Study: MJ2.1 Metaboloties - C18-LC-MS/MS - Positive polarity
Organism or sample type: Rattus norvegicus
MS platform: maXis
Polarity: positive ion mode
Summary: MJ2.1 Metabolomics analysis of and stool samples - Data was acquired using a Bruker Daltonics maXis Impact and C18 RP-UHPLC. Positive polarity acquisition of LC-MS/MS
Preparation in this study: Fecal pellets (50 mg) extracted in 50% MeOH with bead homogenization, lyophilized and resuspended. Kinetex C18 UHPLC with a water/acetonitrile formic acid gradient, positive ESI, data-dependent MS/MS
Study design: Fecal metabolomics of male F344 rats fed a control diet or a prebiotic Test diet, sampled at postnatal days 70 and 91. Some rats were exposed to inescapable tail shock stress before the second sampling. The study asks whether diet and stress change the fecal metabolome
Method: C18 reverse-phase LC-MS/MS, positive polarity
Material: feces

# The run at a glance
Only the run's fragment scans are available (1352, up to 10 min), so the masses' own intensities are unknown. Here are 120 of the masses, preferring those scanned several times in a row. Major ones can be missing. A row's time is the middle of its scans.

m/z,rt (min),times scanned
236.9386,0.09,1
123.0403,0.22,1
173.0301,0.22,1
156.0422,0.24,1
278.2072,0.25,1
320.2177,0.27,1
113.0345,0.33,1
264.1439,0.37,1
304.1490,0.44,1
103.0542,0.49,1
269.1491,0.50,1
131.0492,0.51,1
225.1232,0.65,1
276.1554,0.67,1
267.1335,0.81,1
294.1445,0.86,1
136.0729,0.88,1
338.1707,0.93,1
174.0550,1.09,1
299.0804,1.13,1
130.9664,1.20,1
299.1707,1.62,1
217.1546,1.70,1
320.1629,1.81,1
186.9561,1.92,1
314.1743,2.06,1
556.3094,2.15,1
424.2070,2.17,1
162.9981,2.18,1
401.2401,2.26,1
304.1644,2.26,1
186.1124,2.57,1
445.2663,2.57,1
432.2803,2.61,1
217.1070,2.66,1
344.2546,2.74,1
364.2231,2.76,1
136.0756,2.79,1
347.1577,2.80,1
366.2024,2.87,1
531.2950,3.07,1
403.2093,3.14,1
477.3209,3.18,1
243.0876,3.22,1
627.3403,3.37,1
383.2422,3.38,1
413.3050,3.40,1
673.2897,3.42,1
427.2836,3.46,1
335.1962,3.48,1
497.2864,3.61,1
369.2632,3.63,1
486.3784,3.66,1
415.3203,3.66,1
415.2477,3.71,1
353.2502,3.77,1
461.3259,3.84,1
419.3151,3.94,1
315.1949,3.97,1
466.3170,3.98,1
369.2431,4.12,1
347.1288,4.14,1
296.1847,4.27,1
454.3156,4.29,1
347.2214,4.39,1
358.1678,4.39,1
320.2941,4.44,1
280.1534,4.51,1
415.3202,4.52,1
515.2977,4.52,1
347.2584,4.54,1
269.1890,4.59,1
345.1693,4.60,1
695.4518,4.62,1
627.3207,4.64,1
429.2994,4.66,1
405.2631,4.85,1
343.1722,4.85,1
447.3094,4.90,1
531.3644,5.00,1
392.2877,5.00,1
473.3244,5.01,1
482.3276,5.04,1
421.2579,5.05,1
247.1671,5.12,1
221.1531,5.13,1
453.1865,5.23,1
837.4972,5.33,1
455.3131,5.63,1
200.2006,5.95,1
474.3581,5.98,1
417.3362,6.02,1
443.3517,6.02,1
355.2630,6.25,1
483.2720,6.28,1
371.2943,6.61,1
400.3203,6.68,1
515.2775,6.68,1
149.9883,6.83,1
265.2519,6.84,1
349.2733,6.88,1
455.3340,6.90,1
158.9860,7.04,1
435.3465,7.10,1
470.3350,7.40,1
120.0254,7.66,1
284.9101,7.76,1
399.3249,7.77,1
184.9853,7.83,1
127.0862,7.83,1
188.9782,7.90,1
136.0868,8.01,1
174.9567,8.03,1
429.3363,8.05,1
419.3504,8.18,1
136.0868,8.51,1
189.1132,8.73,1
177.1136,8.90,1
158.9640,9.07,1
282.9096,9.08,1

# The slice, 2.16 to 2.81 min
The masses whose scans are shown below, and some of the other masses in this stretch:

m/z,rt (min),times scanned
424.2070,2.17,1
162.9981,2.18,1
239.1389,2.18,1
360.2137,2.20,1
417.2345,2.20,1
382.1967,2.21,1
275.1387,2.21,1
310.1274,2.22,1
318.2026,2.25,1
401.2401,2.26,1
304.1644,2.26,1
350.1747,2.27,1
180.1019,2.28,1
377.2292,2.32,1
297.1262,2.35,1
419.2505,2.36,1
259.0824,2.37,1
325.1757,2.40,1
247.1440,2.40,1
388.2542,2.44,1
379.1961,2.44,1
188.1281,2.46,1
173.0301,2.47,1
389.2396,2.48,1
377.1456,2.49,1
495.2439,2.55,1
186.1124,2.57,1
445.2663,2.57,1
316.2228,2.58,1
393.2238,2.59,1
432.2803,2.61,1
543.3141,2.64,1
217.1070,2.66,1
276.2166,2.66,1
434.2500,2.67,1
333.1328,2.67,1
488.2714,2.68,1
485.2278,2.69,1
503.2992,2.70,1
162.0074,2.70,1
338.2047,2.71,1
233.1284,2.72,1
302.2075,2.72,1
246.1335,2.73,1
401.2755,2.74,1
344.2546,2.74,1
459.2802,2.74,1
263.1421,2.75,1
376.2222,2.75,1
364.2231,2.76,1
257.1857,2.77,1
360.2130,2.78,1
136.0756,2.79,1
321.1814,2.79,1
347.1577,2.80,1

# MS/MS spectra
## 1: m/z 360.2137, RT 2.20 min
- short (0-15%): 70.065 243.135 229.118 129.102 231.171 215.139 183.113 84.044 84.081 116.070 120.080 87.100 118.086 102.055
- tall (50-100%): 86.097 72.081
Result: Ion C16H30N3O6+, likely [M+H]+ of C16H29N3O6; structure open. (p = 0.97).
Peak assignments:
m/z 70.065 C4H8N+
m/z 72.081 C4H10N+
m/z 84.044 C4H6NO+
m/z 84.081 C5H10N+
m/z 86.097 C5H12N+
m/z 129.102 C6H13N2O+
m/z 183.113 C9H15N2O2+
m/z 215.139 C10H19N2O3+
m/z 229.118 C10H17N2O4+
m/z 231.171 C11H23N2O3+
m/z 243.135 C11H19N2O4+
Chance of each structure for C16H29N3O6 [M+H]+:
Val-Glu-Ile, CCC(C)C(NC(=O)C(CCC(=O)O)NC(=O)C(N)C(C)C)C(=O)O, p=0.07
Glu-Val-Ile, CCC(C)C(NC(=O)C(NC(=O)C(N)CCC(=O)O)C(C)C)C(=O)O, p=0.03
not listed, p=0.90

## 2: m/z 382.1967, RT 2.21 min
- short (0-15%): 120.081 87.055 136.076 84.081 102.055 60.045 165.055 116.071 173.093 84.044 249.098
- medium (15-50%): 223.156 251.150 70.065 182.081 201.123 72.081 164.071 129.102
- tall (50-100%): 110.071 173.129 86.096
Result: Appears at about the same time as scan 1, and the two masses fit one molecule, C16H29N3O6, as [M+H]+ there and [M+Na]+ here. Without that clue: Ion C18H28N3O6+, likely [M+H]+ of C18H27N3O6; structure open. (p = 0.97). Likely class: Polypeptides.
Peak assignments:
m/z 60.045 C2H6NO+
m/z 70.065 C4H8N+
m/z 72.081 C4H10N+
m/z 84.044 C4H6NO+
m/z 84.081 C5H10N+
m/z 86.096 C5H12N+
m/z 87.055 C3H7N2O+
m/z 102.055 C4H8NO2+
m/z 110.071 C5H8N3+
m/z 116.071 C5H10NO2+
m/z 120.081 C8H10N+
m/z 129.102 C6H13N2O+
m/z 136.076 C8H10NO+
m/z 164.071 C9H10NO2+
m/z 165.055 C9H9O3+
m/z 173.129 C8H17N2O2+
m/z 182.081 C9H12NO3+
m/z 201.123 C9H17N2O3+
m/z 223.156 C13H21NO2+•
m/z 251.150 C14H21NO3+•

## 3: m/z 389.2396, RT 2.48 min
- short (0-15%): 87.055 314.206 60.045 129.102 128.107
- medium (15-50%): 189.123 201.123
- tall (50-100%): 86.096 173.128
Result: Ion C17H33N4O6+, likely [M+H]+ of C17H32N4O6; structure open. (p = 0.98). Likely class: Polypeptides.
Peak assignments:
m/z 60.045 C2H6NO+
m/z 86.096 C5H12N+
m/z 87.055 C3H7N2O+
m/z 173.128 C8H17N2O2+
m/z 189.123 C8H17N2O3+
m/z 201.123 C9H17N2O3+
m/z 314.206 C15H28N3O4+ (loss of C2H5NO2)
Chance of each structure for C17H32N4O6 [M+H]+:
CC(C)CC(NC(=O)C(N)CO)C(=O)NC(CC(C)C)C(=O)NCC(=O)O (in silico), p=0.12
CCC(C)C(NC(=O)C(N)CO)C(=O)NC(CC(C)C)C(=O)NCC(=O)O (in silico), p=0.03
not listed, p=0.85

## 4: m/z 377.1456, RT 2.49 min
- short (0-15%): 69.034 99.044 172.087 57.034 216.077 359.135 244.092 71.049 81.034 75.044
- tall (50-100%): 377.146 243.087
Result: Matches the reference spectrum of Riboflavin. Formula C17H20N4O6, ion [M+H]+, structure Cc1cc2nc3c(O)nc(=O)nc-3n(CC(O)C(O)C(O)CO)c2cc1C.
Peak assignments:
m/z 57.034 C3H5O+
m/z 69.034 C4H5O+
m/z 71.049 C4H7O+
m/z 75.044 C3H7O2+
m/z 81.034 C5H5O+
m/z 99.044 C5H7O2+
m/z 172.087 C10H10N3+
m/z 216.077 C11H10N3O2+
m/z 359.135 C17H19N4O5+ (loss of H2O)
m/z 377.146 C17H21N4O6+ (precursor)

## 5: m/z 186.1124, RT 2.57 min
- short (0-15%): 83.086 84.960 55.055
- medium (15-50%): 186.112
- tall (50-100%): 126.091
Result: Ion C9H16NO3+, likely [M+H]+ of C9H15NO3; structure open. (p = 0.93).
Peak assignments:
m/z 55.055 C4H7+
m/z 83.086 C6H11+
m/z 126.091 C7H12NO+ (loss of C2H4O2)
m/z 186.112 C9H16NO3+ (precursor)

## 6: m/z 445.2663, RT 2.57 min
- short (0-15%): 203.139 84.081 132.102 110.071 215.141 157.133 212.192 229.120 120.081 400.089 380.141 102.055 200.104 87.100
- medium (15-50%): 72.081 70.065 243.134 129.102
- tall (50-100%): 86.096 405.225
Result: Ion C20H37N4O7+, likely [M+H]+ of C20H36N4O7; structure open. (p = 0.90).
Peak assignments:
m/z 70.065 C4H8N+
m/z 72.081 C4H10N+
m/z 84.081 C5H10N+
m/z 86.096 C5H12N+
m/z 110.071 C5H8N3+
m/z 120.081 C8H10N+
m/z 129.102 C6H13N2O+
m/z 132.102 C6H14NO2+
m/z 157.133 C8H17N2O+
m/z 203.139 C9H19N2O3+
m/z 243.134 C11H19N2O4+

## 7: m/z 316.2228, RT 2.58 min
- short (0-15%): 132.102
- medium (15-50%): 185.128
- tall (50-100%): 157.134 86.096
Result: Ion C15H30N3O4+, likely [M+H]+ of C15H29N3O4; structure open. (p = 1.00).
Peak assignments:
m/z 86.096 C5H12N+
m/z 132.102 C6H14NO2+
m/z 157.134 C8H17N2O+
m/z 185.128 C9H17N2O2+
Chance of each structure for C15H29N3O4 [M+H]+:
Ala-Ile-Ile, CCC(C)C(NC(=O)C(NC(=O)C(C)N)C(C)CC)C(=O)O, p=0.08
Ala-Ile-Leu, CCC(C)C(NC(=O)C(C)N)C(=O)NC(CC(C)C)C(=O)O, p=0.06
Ala-Leu-Ile, CCC(C)C(NC(=O)C(CC(C)C)NC(=O)C(C)N)C(=O)O, p=0.05
Ala-Leu-Leu, CC(C)CC(NC(=O)C(CC(C)C)NC(=O)C(C)N)C(=O)O, p=0.03
not listed, p=0.78

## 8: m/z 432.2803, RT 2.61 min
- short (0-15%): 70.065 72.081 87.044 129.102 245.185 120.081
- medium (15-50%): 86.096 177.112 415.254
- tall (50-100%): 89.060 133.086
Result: The ion is C18H42NO10+. (p = 1.00). Likely class: Organooxygen compounds.
Peak assignments:
m/z 87.044 C4H7O2+
m/z 89.060 C4H9O2+
m/z 133.086 C6H13O3+
m/z 177.112 C8H17O4+
m/z 415.254 C18H39O10+ (loss of NH3)

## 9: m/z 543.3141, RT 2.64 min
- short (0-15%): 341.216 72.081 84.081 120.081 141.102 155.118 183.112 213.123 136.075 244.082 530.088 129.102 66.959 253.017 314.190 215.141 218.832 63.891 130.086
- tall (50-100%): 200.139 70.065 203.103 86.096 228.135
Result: Ion C24H43N6O8+, likely [M+H]+ of C24H42N6O8; structure open. (p = 0.99).
Peak assignments:
m/z 70.065 C4H8N+
m/z 72.081 C4H10N+
m/z 84.081 C5H10N+
m/z 86.096 C5H12N+
m/z 120.081 C8H10N+
m/z 129.102 C6H13N2O+
m/z 130.086 C6H12NO2+
m/z 136.075 C8H10NO+
m/z 141.102 C7H13N2O+
m/z 155.118 C8H15N2O+
m/z 183.112 C9H15N2O2+
m/z 200.139 C9H18N3O2+
m/z 213.123 C10H17N2O3+
m/z 228.135 C10H18N3O3+
m/z 341.216 C15H33O8+

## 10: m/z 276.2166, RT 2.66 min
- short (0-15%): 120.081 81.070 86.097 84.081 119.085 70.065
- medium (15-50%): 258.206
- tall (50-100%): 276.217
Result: Best ion formula, uncertain: C14H30NO4+. (p = 0.66).
Peak assignments:
m/z 70.065 C4H8N+
m/z 81.070 C6H9+
m/z 84.081 C5H10N+
m/z 86.097 C5H12N+
m/z 119.085 C9H11+
m/z 120.081 C8H10N+
m/z 258.206 C14H28NO3+ (loss of H2O)
m/z 276.217 C14H30NO4+ (precursor)

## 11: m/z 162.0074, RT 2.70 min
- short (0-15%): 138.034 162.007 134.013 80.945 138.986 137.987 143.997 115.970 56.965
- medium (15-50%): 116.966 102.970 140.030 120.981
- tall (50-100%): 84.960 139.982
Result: Reads as inorganic or metal-containing ion. (p = 0.80)

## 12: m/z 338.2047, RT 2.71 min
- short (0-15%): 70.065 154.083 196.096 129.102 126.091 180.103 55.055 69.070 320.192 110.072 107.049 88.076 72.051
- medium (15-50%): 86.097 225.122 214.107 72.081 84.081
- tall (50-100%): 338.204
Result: Ion C15H29N3NaO4+, likely [M+Na]+ of C15H29N3O4; structure open. This ion alone may not settle the call. (p = 0.80).
Peak assignments:
m/z 55.055 C4H7+
m/z 69.070 C5H9+
m/z 70.065 C4H8N+
m/z 72.081 C4H10N+
m/z 84.081 C5H10N+
m/z 86.097 C5H12N+
m/z 88.076 C4H10NO+
m/z 107.049 C7H7O+
m/z 110.072 C5H8N3+
m/z 126.091 C7H12NO+
m/z 129.102 C6H13N2O+
m/z 196.096 C10H14NO3+
m/z 214.107 C10H16NO4+
m/z 225.122 C9H18N2NaO3+
m/z 338.204 C15H29N3NaO4+ (precursor)

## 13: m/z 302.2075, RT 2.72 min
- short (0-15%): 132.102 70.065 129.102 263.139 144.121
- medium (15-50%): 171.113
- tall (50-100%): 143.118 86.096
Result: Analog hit: ValylIsoleucine | CCC(C)C(NC(=O)C(N)C(C)C)C(=O)O | [M+H]+ | delta +71.0371 | +C3H5NO. Ion C14H28N3O4+, neutral C14H27N3O4. The link is tentative.
Peak assignments:
m/z 70.065 C4H8N+
m/z 86.096 C5H12N+
m/z 129.102 C6H13N2O+
m/z 132.102 C6H14NO2+
m/z 143.118 C7H15N2O+

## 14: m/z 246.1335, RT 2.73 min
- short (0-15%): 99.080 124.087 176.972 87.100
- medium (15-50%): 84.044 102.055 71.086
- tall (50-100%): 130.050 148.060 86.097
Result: Tentatively Glu-C6:0, CCCCCC(=O)NC(CCC(=O)O)C(=O)O (C11H19NO5, [M+H]+). (p = 0.50). Likely class: Carboxylic acids and derivatives.
Peak assignments:
m/z 71.086 C5H11+
m/z 84.044 C4H6NO+
m/z 86.097 C5H12N+
m/z 99.080 C6H11O+
m/z 102.055 C4H8NO2+
m/z 130.050 C5H8NO3+
m/z 148.060 C5H10NO4+ (loss of C6H10O)
Chance of each structure for C11H19NO5 [M+H]+:
Glu-C6:0, CCCCCC(=O)NC(CCC(=O)O)C(=O)O, p=0.50
2-(3-methylpentanoylamino)pentanedioic acid, CCC(C)CC(=O)NC(CCC(=O)O)C(=O)O, p=0.04
not listed, p=0.46

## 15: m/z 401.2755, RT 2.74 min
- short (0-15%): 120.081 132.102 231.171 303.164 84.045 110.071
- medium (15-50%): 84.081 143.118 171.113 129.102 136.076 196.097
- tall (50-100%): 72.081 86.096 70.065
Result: Tentatively CCC(C)C(NC(=O)C(NC(=O)C(C)NC(=O)C(N)C(C)C)C(C)C)C(=O)O or a related isomer (C19H36N4O5, [M+H]+). (p = 0.51).
Peak assignments:
m/z 70.065 C4H8N+
m/z 72.081 C4H10N+
m/z 84.045 C4H6NO+
m/z 84.081 C5H10N+
m/z 86.096 C5H12N+
m/z 110.071 C5H8N3+
m/z 120.081 C8H10N+
m/z 129.102 C6H13N2O+
m/z 132.102 C6H14NO2+
m/z 136.076 C8H10NO+
m/z 143.118 C7H15N2O+
m/z 171.113 C8H15N2O2+
m/z 196.097 C10H14NO3+
m/z 231.171 C11H23N2O3+

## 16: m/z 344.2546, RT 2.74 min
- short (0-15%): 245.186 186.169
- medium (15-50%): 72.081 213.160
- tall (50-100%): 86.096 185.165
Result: Ion C17H34N3O4+, likely [M+H]+ of C17H33N3O4; structure open. (p = 0.99).
Peak assignments:
m/z 72.081 C4H10N+
m/z 86.096 C5H12N+
m/z 185.165 C10H21N2O+
m/z 213.160 C11H21N2O2+
m/z 245.186 C12H25N2O3+ (loss of C5H9NO)
Chance of each structure for C17H33N3O4 [M+H]+:
Val-Ile-Ile, CCC(C)C(NC(=O)C(NC(=O)C(N)C(C)C)C(C)CC)C(=O)O, p=0.06
Val-Ile-Leu, CCC(C)C(NC(=O)C(N)C(C)C)C(=O)NC(CC(C)C)C(=O)O, p=0.04
Val-Leu-Ile, CCC(C)C(NC(=O)C(CC(C)C)NC(=O)C(N)C(C)C)C(=O)O, p=0.03
not listed, p=0.87

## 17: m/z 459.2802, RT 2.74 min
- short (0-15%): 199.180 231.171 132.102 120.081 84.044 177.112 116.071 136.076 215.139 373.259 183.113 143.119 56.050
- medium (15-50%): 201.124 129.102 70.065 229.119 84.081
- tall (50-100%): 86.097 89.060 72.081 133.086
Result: Ion C21H39N4O7+, likely [M+H]+ of C21H38N4O7; structure open. (p = 0.92).
Peak assignments:
m/z 56.050 C3H6N+
m/z 70.065 C4H8N+
m/z 72.081 C4H10N+
m/z 84.044 C4H6NO+
m/z 84.081 C5H10N+
m/z 86.097 C5H12N+
m/z 89.060 C4H9O2+
m/z 116.071 C5H10NO2+
m/z 120.081 C8H10N+
m/z 129.102 C6H13N2O+
m/z 132.102 C6H14NO2+
m/z 133.086 C6H13O3+
m/z 136.076 C8H10NO+
m/z 143.119 C7H15N2O+
m/z 177.112 C8H17O4+
m/z 183.113 C9H15N2O2+
m/z 199.180 C11H23N2O+
m/z 201.124 C9H17N2O3+
m/z 215.139 C10H19N2O3+
m/z 229.119 C10H17N2O4+
m/z 231.171 C11H23N2O3+

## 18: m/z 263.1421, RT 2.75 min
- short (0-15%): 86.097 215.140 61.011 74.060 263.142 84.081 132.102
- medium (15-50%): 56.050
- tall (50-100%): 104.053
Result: Ion C11H23N2O3S+, likely [M+H]+ of C11H22N2O3S; structure open. (p = 1.00). Likely class: Carboxylic acids and derivatives.
Peak assignments:
m/z 56.050 C3H6N+
m/z 61.011 C2H5S+
m/z 74.060 C3H8NO+
m/z 84.081 C5H10N+
m/z 86.097 C5H12N+
m/z 104.053 C4H10NS+
m/z 215.140 C10H19N2O3+ (loss of CH4S)
m/z 263.142 C11H23N2O3S+ (precursor)

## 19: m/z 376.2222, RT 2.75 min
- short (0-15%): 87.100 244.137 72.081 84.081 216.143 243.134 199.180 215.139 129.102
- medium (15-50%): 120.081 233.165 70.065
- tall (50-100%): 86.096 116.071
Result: Tentatively Leu-Phe-Pro, CC(C)CC(N)C(=O)NC(Cc1ccccc1)C(=O)N1CCCC1C(=O)O or a related isomer (C20H29N3O4, [M+H]+). (p = 0.52).
Peak assignments:
m/z 70.065 C4H8N+
m/z 72.081 C4H10N+
m/z 84.081 C5H10N+
m/z 86.096 C5H12N+
m/z 116.071 C5H10NO2+
m/z 120.081 C8H10N+
m/z 199.180 C11H23N2O+
m/z 233.165 C14H21N2O+
m/z 243.134 C11H19N2O4+
Chance of each structure for C20H29N3O4 [M+H]+:
Leu-Phe-Pro, CC(C)CC(N)C(=O)NC(Cc1ccccc1)C(=O)N1CCCC1C(=O)O, p=0.25
Ile-Phe-Pro, CCC(C)C(N)C(=O)NC(Cc1ccccc1)C(=O)N1CCCC1C(=O)O, p=0.09
Phe-Leu-Pro, CC(C)CC(NC(=O)C(N)Cc1ccccc1)C(=O)N1CCCC1C(=O)O, p=0.04
Phe-Ile-Pro, CCC(C)C(NC(=O)C(N)Cc1ccccc1)C(=O)N1CCCC1C(=O)O, p=0.04
not listed, p=0.58

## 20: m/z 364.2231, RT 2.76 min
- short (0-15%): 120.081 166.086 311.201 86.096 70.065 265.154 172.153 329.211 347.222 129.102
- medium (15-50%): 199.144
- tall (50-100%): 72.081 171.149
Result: Likely Val-Val-Phe, CC(C)C(N)C(=O)NC(C(=O)NC(Cc1ccccc1)C(=O)O)C(C)C or a close isomer (C19H29N3O4, [M+H]+). (p = 0.76). Likely class: Polypeptides.
Peak assignments:
m/z 70.065 C4H8N+
m/z 72.081 C4H10N+
m/z 86.096 C5H12N+
m/z 120.081 C8H10N+
m/z 166.086 C9H12NO2+
m/z 171.149 C9H19N2O+
m/z 199.144 C10H19N2O2+
m/z 265.154 C14H21N2O3+ (loss of C5H9NO)

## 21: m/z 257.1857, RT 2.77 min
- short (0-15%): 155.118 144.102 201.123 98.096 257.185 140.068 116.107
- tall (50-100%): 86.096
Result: Ion C13H25N2O3+, likely [M+H]+ of C13H24N2O3; structure open. (p = 0.87). Likely class: Carboxylic acids and derivatives.
Peak assignments:
m/z 86.096 C5H12N+
m/z 98.096 C6H12N+
m/z 144.102 C7H14NO2+
m/z 155.118 C8H15N2O+
m/z 201.123 C9H17N2O3+ (loss of C4H8)
m/z 257.185 C13H25N2O3+ (precursor)

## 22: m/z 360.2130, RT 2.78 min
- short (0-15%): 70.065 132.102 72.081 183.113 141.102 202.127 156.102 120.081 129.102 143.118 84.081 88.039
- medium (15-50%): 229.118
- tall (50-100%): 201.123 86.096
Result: Ion C16H30N3O6+, likely [M+H]+ of C16H29N3O6; structure open. (p = 0.97). Likely class: Polypeptides.
Peak assignments:
m/z 70.065 C4H8N+
m/z 72.081 C4H10N+
m/z 86.096 C5H12N+
m/z 120.081 C8H10N+
m/z 129.102 C6H13N2O+
m/z 132.102 C6H14NO2+
m/z 141.102 C7H13N2O+
m/z 143.118 C7H15N2O+
m/z 156.102 C8H14NO2+
m/z 183.113 C9H15N2O2+
m/z 201.123 C9H17N2O3+
m/z 229.118 C10H17N2O4+
Chance of each structure for C16H29N3O6 [M+H]+:
Asp-Ile-Ile, CCC(C)C(NC(=O)C(NC(=O)C(N)CC(=O)O)C(C)CC)C(=O)O, p=0.11
Asp-Leu-Ile, CCC(C)C(NC(=O)C(CC(C)C)NC(=O)C(N)CC(=O)O)C(=O)O, p=0.08
Asp-Leu-Leu, CC(C)CC(NC(=O)C(CC(C)C)NC(=O)C(N)CC(=O)O)C(=O)O, p=0.07
Asp-Ile-Leu, CCC(C)C(NC(=O)C(N)CC(=O)O)C(=O)NC(CC(C)C)C(=O)O, p=0.07
not listed, p=0.67

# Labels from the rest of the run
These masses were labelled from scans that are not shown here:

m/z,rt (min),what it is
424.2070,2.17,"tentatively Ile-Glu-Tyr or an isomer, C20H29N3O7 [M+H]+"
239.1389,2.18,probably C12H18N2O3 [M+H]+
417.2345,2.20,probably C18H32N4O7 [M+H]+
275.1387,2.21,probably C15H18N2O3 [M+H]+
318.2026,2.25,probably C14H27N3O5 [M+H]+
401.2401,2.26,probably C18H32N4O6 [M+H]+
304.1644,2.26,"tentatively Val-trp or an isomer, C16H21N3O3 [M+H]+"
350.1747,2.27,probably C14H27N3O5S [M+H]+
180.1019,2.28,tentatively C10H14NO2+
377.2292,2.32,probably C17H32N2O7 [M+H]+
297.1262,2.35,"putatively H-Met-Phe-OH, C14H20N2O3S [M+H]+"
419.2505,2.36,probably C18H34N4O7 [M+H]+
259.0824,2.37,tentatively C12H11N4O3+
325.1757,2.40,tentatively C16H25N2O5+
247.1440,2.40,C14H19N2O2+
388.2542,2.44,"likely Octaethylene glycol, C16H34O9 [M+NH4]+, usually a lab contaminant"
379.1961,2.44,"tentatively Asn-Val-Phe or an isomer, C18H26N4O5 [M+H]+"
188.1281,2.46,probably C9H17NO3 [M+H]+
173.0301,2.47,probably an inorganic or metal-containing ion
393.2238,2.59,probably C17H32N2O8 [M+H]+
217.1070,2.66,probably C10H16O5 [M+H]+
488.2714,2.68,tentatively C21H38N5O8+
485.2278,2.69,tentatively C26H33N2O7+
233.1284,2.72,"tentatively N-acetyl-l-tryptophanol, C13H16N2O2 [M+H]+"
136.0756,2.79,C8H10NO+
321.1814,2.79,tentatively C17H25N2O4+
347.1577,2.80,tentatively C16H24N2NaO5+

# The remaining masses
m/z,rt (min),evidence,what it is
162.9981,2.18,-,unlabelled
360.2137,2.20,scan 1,probably C16H29N3O6 [M+H]+
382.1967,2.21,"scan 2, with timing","probably C18H27N3O6 [M+H]+, though it may just be [M+Na]+ of the molecule that gives 360.2137 (C16H29N3O6)"
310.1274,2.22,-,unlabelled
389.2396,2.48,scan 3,probably C17H32N4O6 [M+H]+
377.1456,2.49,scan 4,"putatively Riboflavin, C17H20N4O6 [M+H]+"
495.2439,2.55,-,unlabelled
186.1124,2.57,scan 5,probably C9H15NO3 [M+H]+
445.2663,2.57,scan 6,probably C20H36N4O7 [M+H]+
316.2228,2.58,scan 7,probably C15H29N3O4 [M+H]+
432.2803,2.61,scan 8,C18H42NO10+
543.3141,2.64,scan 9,probably C24H42N6O8 [M+H]+
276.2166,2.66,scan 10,tentatively C14H30NO4+
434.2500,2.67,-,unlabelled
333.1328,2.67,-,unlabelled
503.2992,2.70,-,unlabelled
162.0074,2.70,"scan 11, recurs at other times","probably an inorganic or metal-containing ion (perhaps background, or a peak's tail)"
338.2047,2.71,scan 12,probably C15H29N3O4 [M+Na]+
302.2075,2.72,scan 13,probably C14H27N3O4 [M+H]+
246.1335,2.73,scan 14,"tentatively Glu-C6:0, C11H19NO5 [M+H]+"
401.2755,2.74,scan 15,"tentatively CCC(C)C(NC(=O)C(NC(=O)C(C)NC(=O)C(N)C(C)C)C(C)C)C(=O)O or an isomer, C19H36N4O5 [M+H]+"
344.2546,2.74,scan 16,probably C17H33N3O4 [M+H]+
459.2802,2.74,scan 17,probably C21H38N4O7 [M+H]+
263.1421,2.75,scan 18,probably C11H22N2O3S [M+H]+
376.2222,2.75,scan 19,"tentatively Leu-Phe-Pro or an isomer, C20H29N3O4 [M+H]+"
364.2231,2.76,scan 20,"likely Val-Val-Phe or an isomer, C19H29N3O4 [M+H]+"
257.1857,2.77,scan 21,probably C13H24N2O3 [M+H]+
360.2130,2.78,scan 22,probably C16H29N3O6 [M+H]+